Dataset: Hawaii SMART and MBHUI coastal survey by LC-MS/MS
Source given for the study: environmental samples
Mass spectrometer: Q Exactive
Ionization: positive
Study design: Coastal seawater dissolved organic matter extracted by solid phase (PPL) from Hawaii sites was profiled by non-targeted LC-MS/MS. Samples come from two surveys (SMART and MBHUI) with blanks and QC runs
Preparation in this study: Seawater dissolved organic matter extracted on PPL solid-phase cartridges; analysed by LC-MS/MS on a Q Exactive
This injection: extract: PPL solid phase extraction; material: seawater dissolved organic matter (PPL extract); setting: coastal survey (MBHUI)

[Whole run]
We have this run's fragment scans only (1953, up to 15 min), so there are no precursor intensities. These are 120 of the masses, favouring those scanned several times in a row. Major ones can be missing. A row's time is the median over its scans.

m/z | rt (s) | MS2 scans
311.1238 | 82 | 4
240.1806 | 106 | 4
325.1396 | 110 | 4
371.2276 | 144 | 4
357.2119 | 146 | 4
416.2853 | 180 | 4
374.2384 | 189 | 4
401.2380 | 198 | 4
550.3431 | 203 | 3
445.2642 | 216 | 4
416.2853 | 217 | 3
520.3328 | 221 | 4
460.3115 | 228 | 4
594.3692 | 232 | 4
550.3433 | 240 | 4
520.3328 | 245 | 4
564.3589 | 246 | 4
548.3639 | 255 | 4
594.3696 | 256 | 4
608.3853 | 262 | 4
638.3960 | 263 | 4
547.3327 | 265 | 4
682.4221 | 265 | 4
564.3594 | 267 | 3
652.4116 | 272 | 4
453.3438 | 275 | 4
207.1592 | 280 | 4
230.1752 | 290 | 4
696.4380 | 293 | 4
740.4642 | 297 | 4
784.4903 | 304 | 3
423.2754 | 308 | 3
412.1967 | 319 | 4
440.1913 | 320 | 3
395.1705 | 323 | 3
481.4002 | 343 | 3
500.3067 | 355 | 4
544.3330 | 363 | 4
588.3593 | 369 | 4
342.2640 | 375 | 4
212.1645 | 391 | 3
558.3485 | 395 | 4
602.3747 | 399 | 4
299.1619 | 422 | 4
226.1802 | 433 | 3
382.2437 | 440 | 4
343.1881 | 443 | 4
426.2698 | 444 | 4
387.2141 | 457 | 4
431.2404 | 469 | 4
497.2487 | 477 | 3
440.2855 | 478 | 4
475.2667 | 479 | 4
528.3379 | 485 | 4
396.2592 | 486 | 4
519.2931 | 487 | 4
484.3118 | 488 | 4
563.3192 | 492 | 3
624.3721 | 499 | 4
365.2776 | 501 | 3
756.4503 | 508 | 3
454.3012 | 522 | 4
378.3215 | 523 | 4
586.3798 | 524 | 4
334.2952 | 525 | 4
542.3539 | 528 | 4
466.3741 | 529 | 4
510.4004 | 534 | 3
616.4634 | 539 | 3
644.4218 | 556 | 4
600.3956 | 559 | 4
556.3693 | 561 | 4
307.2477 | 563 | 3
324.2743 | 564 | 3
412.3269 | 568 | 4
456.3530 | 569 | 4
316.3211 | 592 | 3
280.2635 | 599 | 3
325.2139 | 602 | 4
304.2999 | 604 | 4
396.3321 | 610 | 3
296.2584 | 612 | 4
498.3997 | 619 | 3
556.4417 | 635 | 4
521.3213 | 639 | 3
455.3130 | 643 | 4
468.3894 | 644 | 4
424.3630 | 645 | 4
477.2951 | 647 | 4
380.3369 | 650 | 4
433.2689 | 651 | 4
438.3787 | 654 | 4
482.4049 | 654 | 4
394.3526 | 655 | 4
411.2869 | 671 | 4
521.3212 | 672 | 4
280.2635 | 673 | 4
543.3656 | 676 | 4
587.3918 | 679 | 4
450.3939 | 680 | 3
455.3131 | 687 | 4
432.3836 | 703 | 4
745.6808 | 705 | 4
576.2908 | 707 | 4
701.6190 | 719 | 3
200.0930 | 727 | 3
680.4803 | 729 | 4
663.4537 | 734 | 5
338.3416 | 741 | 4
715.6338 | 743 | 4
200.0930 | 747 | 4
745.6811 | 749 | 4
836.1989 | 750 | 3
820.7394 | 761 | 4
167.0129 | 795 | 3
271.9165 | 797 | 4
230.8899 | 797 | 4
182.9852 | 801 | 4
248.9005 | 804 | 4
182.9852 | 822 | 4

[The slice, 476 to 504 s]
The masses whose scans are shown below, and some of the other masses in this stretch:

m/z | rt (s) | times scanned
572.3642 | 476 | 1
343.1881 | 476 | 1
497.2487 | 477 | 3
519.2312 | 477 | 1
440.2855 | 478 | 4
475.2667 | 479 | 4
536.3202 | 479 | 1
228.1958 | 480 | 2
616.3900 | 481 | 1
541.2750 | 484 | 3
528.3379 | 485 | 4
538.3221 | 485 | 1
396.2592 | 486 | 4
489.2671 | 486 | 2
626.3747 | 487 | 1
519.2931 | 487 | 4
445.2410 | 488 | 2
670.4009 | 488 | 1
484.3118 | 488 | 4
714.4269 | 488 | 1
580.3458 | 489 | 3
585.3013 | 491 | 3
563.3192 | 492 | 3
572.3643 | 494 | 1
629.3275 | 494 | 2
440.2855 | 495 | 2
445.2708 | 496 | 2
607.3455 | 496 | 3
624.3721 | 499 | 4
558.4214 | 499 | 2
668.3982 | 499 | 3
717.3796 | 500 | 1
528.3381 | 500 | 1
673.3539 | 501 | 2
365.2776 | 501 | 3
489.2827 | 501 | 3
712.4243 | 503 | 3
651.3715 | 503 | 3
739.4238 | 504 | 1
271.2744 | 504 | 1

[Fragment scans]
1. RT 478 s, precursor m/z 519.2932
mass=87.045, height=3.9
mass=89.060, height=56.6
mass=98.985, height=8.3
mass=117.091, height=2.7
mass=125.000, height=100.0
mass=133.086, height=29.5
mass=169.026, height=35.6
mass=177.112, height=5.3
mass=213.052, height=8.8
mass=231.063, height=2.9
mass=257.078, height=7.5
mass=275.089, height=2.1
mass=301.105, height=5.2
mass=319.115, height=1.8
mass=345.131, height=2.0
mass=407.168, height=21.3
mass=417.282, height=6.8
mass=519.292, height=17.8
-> Fragments with one fitting formula: 89.060 C4H9O2+. Tentative formulas, best first: C27H44NaO8+ 0.23.

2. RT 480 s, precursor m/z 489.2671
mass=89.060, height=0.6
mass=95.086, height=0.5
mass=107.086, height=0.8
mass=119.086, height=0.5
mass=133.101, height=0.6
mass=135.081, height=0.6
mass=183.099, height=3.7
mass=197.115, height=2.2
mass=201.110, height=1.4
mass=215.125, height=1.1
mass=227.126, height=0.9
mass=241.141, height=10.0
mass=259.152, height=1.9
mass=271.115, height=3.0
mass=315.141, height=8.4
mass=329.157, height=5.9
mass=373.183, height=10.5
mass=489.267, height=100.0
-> Likely formula C22H42O10 ([M+Na]+, ion C22H42NaO10+).
Peaks: m/z 89.060 C4H9O2+; m/z 95.086 C7H11+; m/z 107.086 C8H11+; m/z 119.086 C9H11+; m/z 135.081 C9H11O+; m/z 183.099 C8H16NaO3+; m/z 197.115 C9H18NaO3+; m/z 201.110 C8H18NaO4+; m/z 215.125 C9H20NaO4+; m/z 227.126 C10H20NaO4+; m/z 241.141 C11H22NaO4+; m/z 259.152 C11H24NaO5+; m/z 329.157 C14H26NaO7+; m/z 373.183 C16H30NaO8+; m/z 489.267 C22H42NaO10+ precursor

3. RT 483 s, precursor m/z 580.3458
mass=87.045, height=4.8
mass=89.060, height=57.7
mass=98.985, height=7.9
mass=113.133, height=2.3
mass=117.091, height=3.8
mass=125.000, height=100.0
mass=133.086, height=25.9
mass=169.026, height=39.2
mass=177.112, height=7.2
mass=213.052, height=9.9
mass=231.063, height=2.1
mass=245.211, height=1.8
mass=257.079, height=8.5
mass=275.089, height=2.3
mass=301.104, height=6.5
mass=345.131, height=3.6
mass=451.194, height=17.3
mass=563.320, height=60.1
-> Tentative formulas, best first: C29H51NNaO9+ 0.66. The first would be C29H51NO9 as [M+Na]+. If C29H51NNaO9+: assigned ions: 563.320 C29H48NaO9+, 451.194 C21H32NaO9+, 177.112 C8H17O4+, 89.060 C4H9O2+, 87.045 C4H7O2+.

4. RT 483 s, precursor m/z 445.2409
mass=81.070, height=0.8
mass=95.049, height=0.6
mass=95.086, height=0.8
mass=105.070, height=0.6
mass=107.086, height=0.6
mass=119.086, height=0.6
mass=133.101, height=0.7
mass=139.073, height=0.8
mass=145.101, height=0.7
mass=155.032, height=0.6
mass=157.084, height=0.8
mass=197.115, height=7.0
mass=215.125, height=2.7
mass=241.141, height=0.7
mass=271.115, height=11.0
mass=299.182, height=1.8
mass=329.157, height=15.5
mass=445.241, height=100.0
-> Tentative composition C20H38NaO9+.
Peaks: m/z 81.070 C6H9+; m/z 95.086 C7H11+; m/z 107.086 C8H11+; m/z 139.073 C6H12NaO2+; m/z 145.101 C11H13+; m/z 157.084 C6H14NaO3+; m/z 197.115 C9H18NaO3+; m/z 215.125 C9H20NaO4+; m/z 241.141 C11H22NaO4+; m/z 271.115 C11H20NaO6+; m/z 445.241 C20H38NaO9+ precursor

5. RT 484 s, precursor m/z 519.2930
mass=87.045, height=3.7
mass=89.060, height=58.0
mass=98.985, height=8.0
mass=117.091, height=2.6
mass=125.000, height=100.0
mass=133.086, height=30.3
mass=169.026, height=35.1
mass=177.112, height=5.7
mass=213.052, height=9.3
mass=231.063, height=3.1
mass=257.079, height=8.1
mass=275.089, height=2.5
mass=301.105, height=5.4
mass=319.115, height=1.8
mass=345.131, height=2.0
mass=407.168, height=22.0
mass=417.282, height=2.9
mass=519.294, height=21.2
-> Likely formula C24H48O9 ([M+K]+, ion C24H48KO9+). This ion alone may not settle the call.
Peaks: m/z 89.060 C4H9O2+; m/z 98.985 C2H4KO2+; m/z 125.000 C4H6KO2+; m/z 169.026 C6H10KO3+; m/z 177.112 C8H17O4+; m/z 213.052 C8H14KO4+; m/z 257.079 C10H18KO5+; m/z 407.168 C16H32KO9+; m/z 519.294 C24H48KO9+ precursor

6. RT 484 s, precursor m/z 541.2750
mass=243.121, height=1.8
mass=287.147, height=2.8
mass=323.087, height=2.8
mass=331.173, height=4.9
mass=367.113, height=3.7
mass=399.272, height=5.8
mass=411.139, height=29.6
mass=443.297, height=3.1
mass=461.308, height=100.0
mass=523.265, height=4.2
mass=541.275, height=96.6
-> Tentative formulas, best first: C28H46O6PS+ 0.18.

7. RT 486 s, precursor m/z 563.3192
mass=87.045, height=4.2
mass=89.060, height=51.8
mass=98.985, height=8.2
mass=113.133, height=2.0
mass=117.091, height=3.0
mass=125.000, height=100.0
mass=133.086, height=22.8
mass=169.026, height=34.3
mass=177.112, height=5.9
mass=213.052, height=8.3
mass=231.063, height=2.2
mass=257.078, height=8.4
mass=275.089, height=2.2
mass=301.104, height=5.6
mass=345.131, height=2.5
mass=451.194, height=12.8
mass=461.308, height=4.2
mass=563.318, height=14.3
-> Tentative composition C27H43N6O7+. This spectrum alone may not be enough to confirm it.

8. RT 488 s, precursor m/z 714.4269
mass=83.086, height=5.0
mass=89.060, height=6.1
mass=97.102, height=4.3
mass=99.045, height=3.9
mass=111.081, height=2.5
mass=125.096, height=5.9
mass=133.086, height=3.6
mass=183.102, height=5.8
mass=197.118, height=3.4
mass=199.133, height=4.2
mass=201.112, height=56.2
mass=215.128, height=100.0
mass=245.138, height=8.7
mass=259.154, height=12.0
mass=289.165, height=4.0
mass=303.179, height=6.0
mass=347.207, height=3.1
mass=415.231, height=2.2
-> Likely formula C33H60O15 ([M+NH4]+, ion C33H64NO15+). Likely class: Carboxylic acids and derivatives.
Candidates for C33H60O15 [M+NH4]+, with the chance of each: 0.17 O=C(O)CCCCCCCC(=O)OCCOCCOCCOCCOCCOCCOCCOCCOC(=O)CCCCCCC(=O)O (in silico); 0.83 none of these
Peaks: m/z 83.086 C6H11+; m/z 89.060 C4H9O2+; m/z 97.102 C7H13+; m/z 125.096 C8H13O+; m/z 183.102 C10H15O3+; m/z 199.133 C11H19O3+; m/z 201.112 C10H17O4+; m/z 215.128 C11H19O4+; m/z 259.154 C13H23O5+

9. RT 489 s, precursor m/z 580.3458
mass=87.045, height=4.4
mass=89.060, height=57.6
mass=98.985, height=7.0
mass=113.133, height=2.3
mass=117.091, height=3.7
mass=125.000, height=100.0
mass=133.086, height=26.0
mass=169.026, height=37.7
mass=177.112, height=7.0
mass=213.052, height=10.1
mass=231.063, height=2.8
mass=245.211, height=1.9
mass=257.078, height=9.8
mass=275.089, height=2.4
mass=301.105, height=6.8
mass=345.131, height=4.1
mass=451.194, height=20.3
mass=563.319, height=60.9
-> Tentative formulas, best first: C29H51NNaO9+ 0.66. The first would be C29H51NO9 as [M+Na]+. If C29H51NNaO9+: assigned ions: 563.319 C29H48NaO9+, 451.194 C21H32NaO9+, 177.112 C8H17O4+, 89.060 C4H9O2+, 87.045 C4H7O2+.

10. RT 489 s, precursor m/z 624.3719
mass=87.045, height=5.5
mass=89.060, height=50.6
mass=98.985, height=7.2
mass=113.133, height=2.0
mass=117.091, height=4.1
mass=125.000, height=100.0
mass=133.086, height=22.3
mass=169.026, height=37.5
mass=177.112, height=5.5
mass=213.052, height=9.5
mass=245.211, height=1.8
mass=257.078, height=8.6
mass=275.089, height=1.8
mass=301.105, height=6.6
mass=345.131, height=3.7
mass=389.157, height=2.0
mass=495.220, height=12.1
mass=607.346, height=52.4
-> Tentative formulas, best first: C31H55NNaO10+ 0.57. The first would be C31H55NO10 as [M+Na]+. If C31H55NNaO10+: fragment formulas: 607.346 C31H52NaO10+, 495.220 C23H36NaO10+, 177.112 C8H17O4+, 117.091 C6H13O2+, 89.060 C4H9O2+, 87.045 C4H7O2+.

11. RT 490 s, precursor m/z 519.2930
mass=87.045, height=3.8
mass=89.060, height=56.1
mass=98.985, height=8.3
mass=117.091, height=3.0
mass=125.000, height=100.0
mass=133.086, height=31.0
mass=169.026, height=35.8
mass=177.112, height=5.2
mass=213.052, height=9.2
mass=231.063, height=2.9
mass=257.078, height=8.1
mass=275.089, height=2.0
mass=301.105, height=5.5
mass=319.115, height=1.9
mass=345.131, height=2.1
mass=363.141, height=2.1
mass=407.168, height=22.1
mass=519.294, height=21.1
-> Tentative composition C24H48KO9+. This ion alone may not settle the call.
Peaks: m/z 89.060 C4H9O2+; m/z 98.985 C2H4KO2+; m/z 125.000 C4H6KO2+; m/z 169.026 C6H10KO3+; m/z 177.112 C8H17O4+; m/z 213.052 C8H14KO4+; m/z 257.078 C10H18KO5+; m/z 407.168 C16H32KO9+; m/z 519.294 C24H48KO9+ precursor

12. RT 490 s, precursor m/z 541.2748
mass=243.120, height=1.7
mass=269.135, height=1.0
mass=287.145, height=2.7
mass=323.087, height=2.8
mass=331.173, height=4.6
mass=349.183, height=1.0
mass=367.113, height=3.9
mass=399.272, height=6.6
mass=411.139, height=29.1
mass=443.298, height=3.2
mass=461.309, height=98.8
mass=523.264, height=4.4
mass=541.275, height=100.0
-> Tentative formulas, best first: C28H46O6PS+ 0.19.

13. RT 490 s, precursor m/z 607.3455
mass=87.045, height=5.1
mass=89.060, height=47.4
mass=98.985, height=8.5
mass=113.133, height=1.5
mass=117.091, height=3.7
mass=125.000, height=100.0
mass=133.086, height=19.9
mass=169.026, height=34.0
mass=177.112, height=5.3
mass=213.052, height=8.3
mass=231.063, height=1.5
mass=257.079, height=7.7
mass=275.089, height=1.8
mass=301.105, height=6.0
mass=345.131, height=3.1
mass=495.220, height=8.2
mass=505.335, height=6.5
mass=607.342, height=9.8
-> Fragments with one fitting formula: 89.060 C4H9O2+, 87.045 C4H7O2+. Tentative formulas, best first: C31H52NaO10+ 0.25.

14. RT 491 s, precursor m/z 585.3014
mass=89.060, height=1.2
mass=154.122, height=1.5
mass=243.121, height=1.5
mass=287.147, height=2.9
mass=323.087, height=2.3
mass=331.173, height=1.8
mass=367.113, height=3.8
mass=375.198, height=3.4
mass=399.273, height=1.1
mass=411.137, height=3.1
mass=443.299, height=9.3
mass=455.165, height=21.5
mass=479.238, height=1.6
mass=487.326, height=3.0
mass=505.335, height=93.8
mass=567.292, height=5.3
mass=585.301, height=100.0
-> Tentative formulas, best first: C30H50O7PS+ 0.09.

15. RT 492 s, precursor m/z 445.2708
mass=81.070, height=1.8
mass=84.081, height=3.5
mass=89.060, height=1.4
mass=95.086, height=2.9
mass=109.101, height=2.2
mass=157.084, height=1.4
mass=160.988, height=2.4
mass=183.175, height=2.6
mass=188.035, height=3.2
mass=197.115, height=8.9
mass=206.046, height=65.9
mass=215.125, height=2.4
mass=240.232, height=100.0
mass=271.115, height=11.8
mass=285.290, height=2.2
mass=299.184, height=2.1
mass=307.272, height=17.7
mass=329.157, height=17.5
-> Likely CCCCCCCCCCCC(=O)NCCC[N+](C)(C)CC(O)CS(=O)(=O)[O-] or a close isomer (C20H42N2O5S, [M+Na]+). Likely class: Fatty Acyls.
Peaks: m/z 197.115 C9H18NaO3+; m/z 240.232 C15H30NO+; m/z 307.272 C17H36N2NaO+

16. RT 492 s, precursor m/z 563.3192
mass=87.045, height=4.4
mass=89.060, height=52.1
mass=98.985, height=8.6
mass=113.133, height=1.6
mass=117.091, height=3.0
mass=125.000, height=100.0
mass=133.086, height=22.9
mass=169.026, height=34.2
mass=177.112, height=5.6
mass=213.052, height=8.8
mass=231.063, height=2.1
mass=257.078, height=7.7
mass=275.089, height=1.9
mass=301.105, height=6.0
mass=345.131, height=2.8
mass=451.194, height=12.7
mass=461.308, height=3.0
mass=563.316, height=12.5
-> Tentative composition C27H43N6O7+. This spectrum alone may not be enough to confirm it.

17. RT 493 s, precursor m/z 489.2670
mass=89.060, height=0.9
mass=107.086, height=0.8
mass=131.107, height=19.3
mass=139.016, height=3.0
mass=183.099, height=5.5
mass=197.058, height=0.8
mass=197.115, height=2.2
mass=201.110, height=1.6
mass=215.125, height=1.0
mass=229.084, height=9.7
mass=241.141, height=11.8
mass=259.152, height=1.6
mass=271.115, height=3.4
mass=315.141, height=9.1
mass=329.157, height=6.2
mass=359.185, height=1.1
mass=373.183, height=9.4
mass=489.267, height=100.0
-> Likely formula C22H42O10 ([M+Na]+, ion C22H42NaO10+).
Peaks: m/z 89.060 C4H9O2+; m/z 107.086 C8H11+; m/z 131.107 C7H15O2+; m/z 183.099 C8H16NaO3+; m/z 197.115 C9H18NaO3+; m/z 201.110 C8H18NaO4+; m/z 215.125 C9H20NaO4+; m/z 241.141 C11H22NaO4+; m/z 259.152 C11H24NaO5+; m/z 329.157 C14H26NaO7+; m/z 373.183 C16H30NaO8+; m/z 489.267 C22H42NaO10+ precursor

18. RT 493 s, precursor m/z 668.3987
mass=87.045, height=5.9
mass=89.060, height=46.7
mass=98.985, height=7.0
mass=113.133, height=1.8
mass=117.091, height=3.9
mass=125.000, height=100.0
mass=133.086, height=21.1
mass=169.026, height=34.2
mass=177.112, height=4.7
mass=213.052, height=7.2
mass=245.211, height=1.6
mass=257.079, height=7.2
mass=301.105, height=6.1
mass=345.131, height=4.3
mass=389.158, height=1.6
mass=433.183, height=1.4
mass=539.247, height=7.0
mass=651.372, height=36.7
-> Fragments with one fitting formula: 89.060 C4H9O2+, 87.045 C4H7O2+.

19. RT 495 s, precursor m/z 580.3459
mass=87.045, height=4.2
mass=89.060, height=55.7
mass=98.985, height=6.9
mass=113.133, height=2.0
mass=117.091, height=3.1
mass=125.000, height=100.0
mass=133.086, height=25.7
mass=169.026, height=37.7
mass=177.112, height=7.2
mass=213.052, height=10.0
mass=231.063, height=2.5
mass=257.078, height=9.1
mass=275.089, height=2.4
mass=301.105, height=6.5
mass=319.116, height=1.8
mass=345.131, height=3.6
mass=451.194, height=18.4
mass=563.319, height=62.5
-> Tentative formulas, best first: C29H51NNaO9+ 0.65. The first would be C29H51NO9 as [M+Na]+. If C29H51NNaO9+: assigned product ions: 563.319 C29H48NaO9+, 451.194 C21H32NaO9+, 177.112 C8H17O4+, 89.060 C4H9O2+, 87.045 C4H7O2+.

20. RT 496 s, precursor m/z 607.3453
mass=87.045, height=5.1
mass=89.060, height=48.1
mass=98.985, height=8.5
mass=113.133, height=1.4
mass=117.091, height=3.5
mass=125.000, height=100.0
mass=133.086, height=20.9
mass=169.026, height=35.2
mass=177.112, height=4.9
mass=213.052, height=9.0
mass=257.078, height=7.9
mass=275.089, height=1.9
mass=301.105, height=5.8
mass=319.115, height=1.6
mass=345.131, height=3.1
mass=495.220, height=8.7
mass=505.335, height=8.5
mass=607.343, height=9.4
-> Fragments with one fitting formula: 89.060 C4H9O2+, 87.045 C4H7O2+. Tentative formulas, best first: C31H52NaO10+ 0.36.

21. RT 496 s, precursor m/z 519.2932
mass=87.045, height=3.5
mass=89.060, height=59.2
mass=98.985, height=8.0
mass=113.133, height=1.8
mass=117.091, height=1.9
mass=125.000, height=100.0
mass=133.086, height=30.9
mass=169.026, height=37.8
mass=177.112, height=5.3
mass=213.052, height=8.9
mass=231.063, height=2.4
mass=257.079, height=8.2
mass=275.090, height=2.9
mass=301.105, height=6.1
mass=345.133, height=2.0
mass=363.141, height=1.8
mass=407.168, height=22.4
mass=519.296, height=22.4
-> Fragments with one fitting formula: 89.060 C4H9O2+. Tentative formulas, best first: C27H44NaO8+ 0.28.

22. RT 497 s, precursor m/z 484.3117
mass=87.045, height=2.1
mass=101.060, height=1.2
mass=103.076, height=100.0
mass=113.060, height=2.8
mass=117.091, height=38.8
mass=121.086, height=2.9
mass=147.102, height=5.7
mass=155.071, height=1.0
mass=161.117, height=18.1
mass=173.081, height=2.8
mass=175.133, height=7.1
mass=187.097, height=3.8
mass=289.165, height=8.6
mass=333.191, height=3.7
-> This mass peaks at the same time as that of scan 2, and the two masses fit one molecule, C22H42O10, as [M+Na]+ there and [M+NH4]+ here. That would make the ion C22H46NO10+.
Peaks: m/z 103.076 C5H11O2+; m/z 117.091 C6H13O2+; m/z 147.102 C7H15O3+; m/z 161.117 C8H17O3+; m/z 175.133 C9H19O3+

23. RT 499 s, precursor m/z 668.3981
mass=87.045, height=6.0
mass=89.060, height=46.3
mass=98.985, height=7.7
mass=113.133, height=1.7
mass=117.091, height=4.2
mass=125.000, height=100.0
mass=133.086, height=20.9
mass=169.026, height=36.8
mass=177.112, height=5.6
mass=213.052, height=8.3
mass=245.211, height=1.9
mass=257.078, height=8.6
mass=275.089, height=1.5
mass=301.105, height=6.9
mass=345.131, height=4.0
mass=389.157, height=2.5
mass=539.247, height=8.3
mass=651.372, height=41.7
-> Fragments with one fitting formula: 89.060 C4H9O2+, 87.045 C4H7O2+. Tentative formulas, best first: C33H59NNaO11+ 0.36.

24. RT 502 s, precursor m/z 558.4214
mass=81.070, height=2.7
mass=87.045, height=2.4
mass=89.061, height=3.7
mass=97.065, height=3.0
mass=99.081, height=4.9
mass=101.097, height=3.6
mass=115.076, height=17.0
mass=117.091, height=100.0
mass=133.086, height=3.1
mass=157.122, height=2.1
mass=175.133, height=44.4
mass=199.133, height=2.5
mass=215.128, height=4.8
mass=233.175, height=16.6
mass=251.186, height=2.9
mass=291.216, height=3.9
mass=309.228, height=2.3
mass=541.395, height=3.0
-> [M+NH4]+ of C27H56O10; best candidate, uncertain: PPG (9), CC(O)COC(C)COC(C)COC(C)COC(C)COC(C)COC(C)COC(C)COC(C)CO. Likely class: Organooxygen compounds.
Candidates for C27H56O10 [M+NH4]+, with the chance of each: 0.66 PPG (9), CC(O)COC(C)COC(C)COC(C)COC(C)COC(C)COC(C)COC(C)COC(C)CO; 0.34 none of these
Peaks: m/z 99.081 C6H11O+; m/z 115.076 C6H11O2+; m/z 117.091 C6H13O2+; m/z 175.133 C9H19O3+; m/z 215.128 C11H19O4+; m/z 233.175 C12H25O4+

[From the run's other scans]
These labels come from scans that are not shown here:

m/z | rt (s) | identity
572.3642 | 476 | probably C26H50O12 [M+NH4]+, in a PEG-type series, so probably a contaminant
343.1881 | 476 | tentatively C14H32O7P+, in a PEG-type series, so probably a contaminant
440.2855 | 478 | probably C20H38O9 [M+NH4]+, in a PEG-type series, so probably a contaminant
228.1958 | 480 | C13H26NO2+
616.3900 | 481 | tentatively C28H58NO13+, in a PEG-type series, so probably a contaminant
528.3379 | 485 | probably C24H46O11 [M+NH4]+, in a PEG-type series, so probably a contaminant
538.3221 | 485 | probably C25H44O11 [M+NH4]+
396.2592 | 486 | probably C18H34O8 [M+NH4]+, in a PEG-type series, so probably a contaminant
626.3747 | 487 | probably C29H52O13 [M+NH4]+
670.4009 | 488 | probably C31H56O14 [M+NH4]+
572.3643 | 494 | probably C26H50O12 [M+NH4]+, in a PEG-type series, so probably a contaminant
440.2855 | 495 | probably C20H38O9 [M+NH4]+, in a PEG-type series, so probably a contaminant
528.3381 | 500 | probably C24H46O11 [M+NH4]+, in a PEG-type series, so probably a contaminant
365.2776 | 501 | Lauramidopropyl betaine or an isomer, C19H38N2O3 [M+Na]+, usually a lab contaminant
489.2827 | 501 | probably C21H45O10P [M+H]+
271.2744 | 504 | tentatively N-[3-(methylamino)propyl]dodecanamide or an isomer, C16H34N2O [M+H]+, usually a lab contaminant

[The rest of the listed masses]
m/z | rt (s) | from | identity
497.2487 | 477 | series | probably an ethoxylated polymer, one of a series 44.026 Da apart in neutral mass
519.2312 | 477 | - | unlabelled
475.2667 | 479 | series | probably an ethoxylated polymer, one of a series 44.026 Da apart in neutral mass
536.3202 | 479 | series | probably an ethoxylated polymer, one of a series 44.026 Da apart in neutral mass
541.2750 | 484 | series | probably an ethoxylated polymer, one of a series 44.026 Da apart in neutral mass
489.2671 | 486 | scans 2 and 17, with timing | probably [M+Na]+ of the molecule that gives 484.3118 (C22H42O10), in a PEG-type series, so probably a contaminant
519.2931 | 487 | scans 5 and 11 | probably C24H48O9 [M+K]+, in a PEG-type series, so probably a contaminant
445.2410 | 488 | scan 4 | tentatively C20H38NaO9+
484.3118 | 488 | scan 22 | probably C22H42O10 [M+NH4]+, in a PEG-type series, so probably a contaminant
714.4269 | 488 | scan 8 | probably C33H60O15 [M+NH4]+
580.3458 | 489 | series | probably an ethoxylated polymer, one of a series 44.026 Da apart in neutral mass
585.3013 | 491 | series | probably an ethoxylated polymer, one of a series 44.026 Da apart in neutral mass
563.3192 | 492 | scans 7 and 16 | tentatively C27H43N6O7+
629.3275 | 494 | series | probably an ethoxylated polymer, one of a series 44.026 Da apart in neutral mass
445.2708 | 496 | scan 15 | likely CCCCCCCCCCCC(=O)NCCC[N+](C)(C)CC(O)CS(=O)(=O)[O-] or an isomer, C20H42N2O5S [M+Na]+, usually a lab contaminant
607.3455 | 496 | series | probably an ethoxylated polymer, one of a series 44.026 Da apart in neutral mass
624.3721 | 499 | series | probably an ethoxylated polymer, one of a series 44.026 Da apart in neutral mass
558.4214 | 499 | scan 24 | tentatively PPG (9), C27H56O10 [M+NH4]+, usually a lab contaminant
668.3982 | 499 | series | probably an ethoxylated polymer, one of a series 44.026 Da apart in neutral mass
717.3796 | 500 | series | probably an ethoxylated polymer, one of a series 44.026 Da apart in neutral mass
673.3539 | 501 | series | probably an ethoxylated polymer, one of a series 44.026 Da apart in neutral mass
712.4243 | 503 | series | probably an ethoxylated polymer, one of a series 44.026 Da apart in neutral mass
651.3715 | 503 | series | probably an ethoxylated polymer, one of a series 44.026 Da apart in neutral mass
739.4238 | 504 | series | probably an ethoxylated polymer, one of a series 44.026 Da apart in neutral mass

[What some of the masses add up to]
- At 488 s, 2 masses probably come from one molecule, C22H42O10, in a PEG-type series, so probably a contaminant: 484.3118 [M+NH4]+ and 489.2671 [M+Na]+.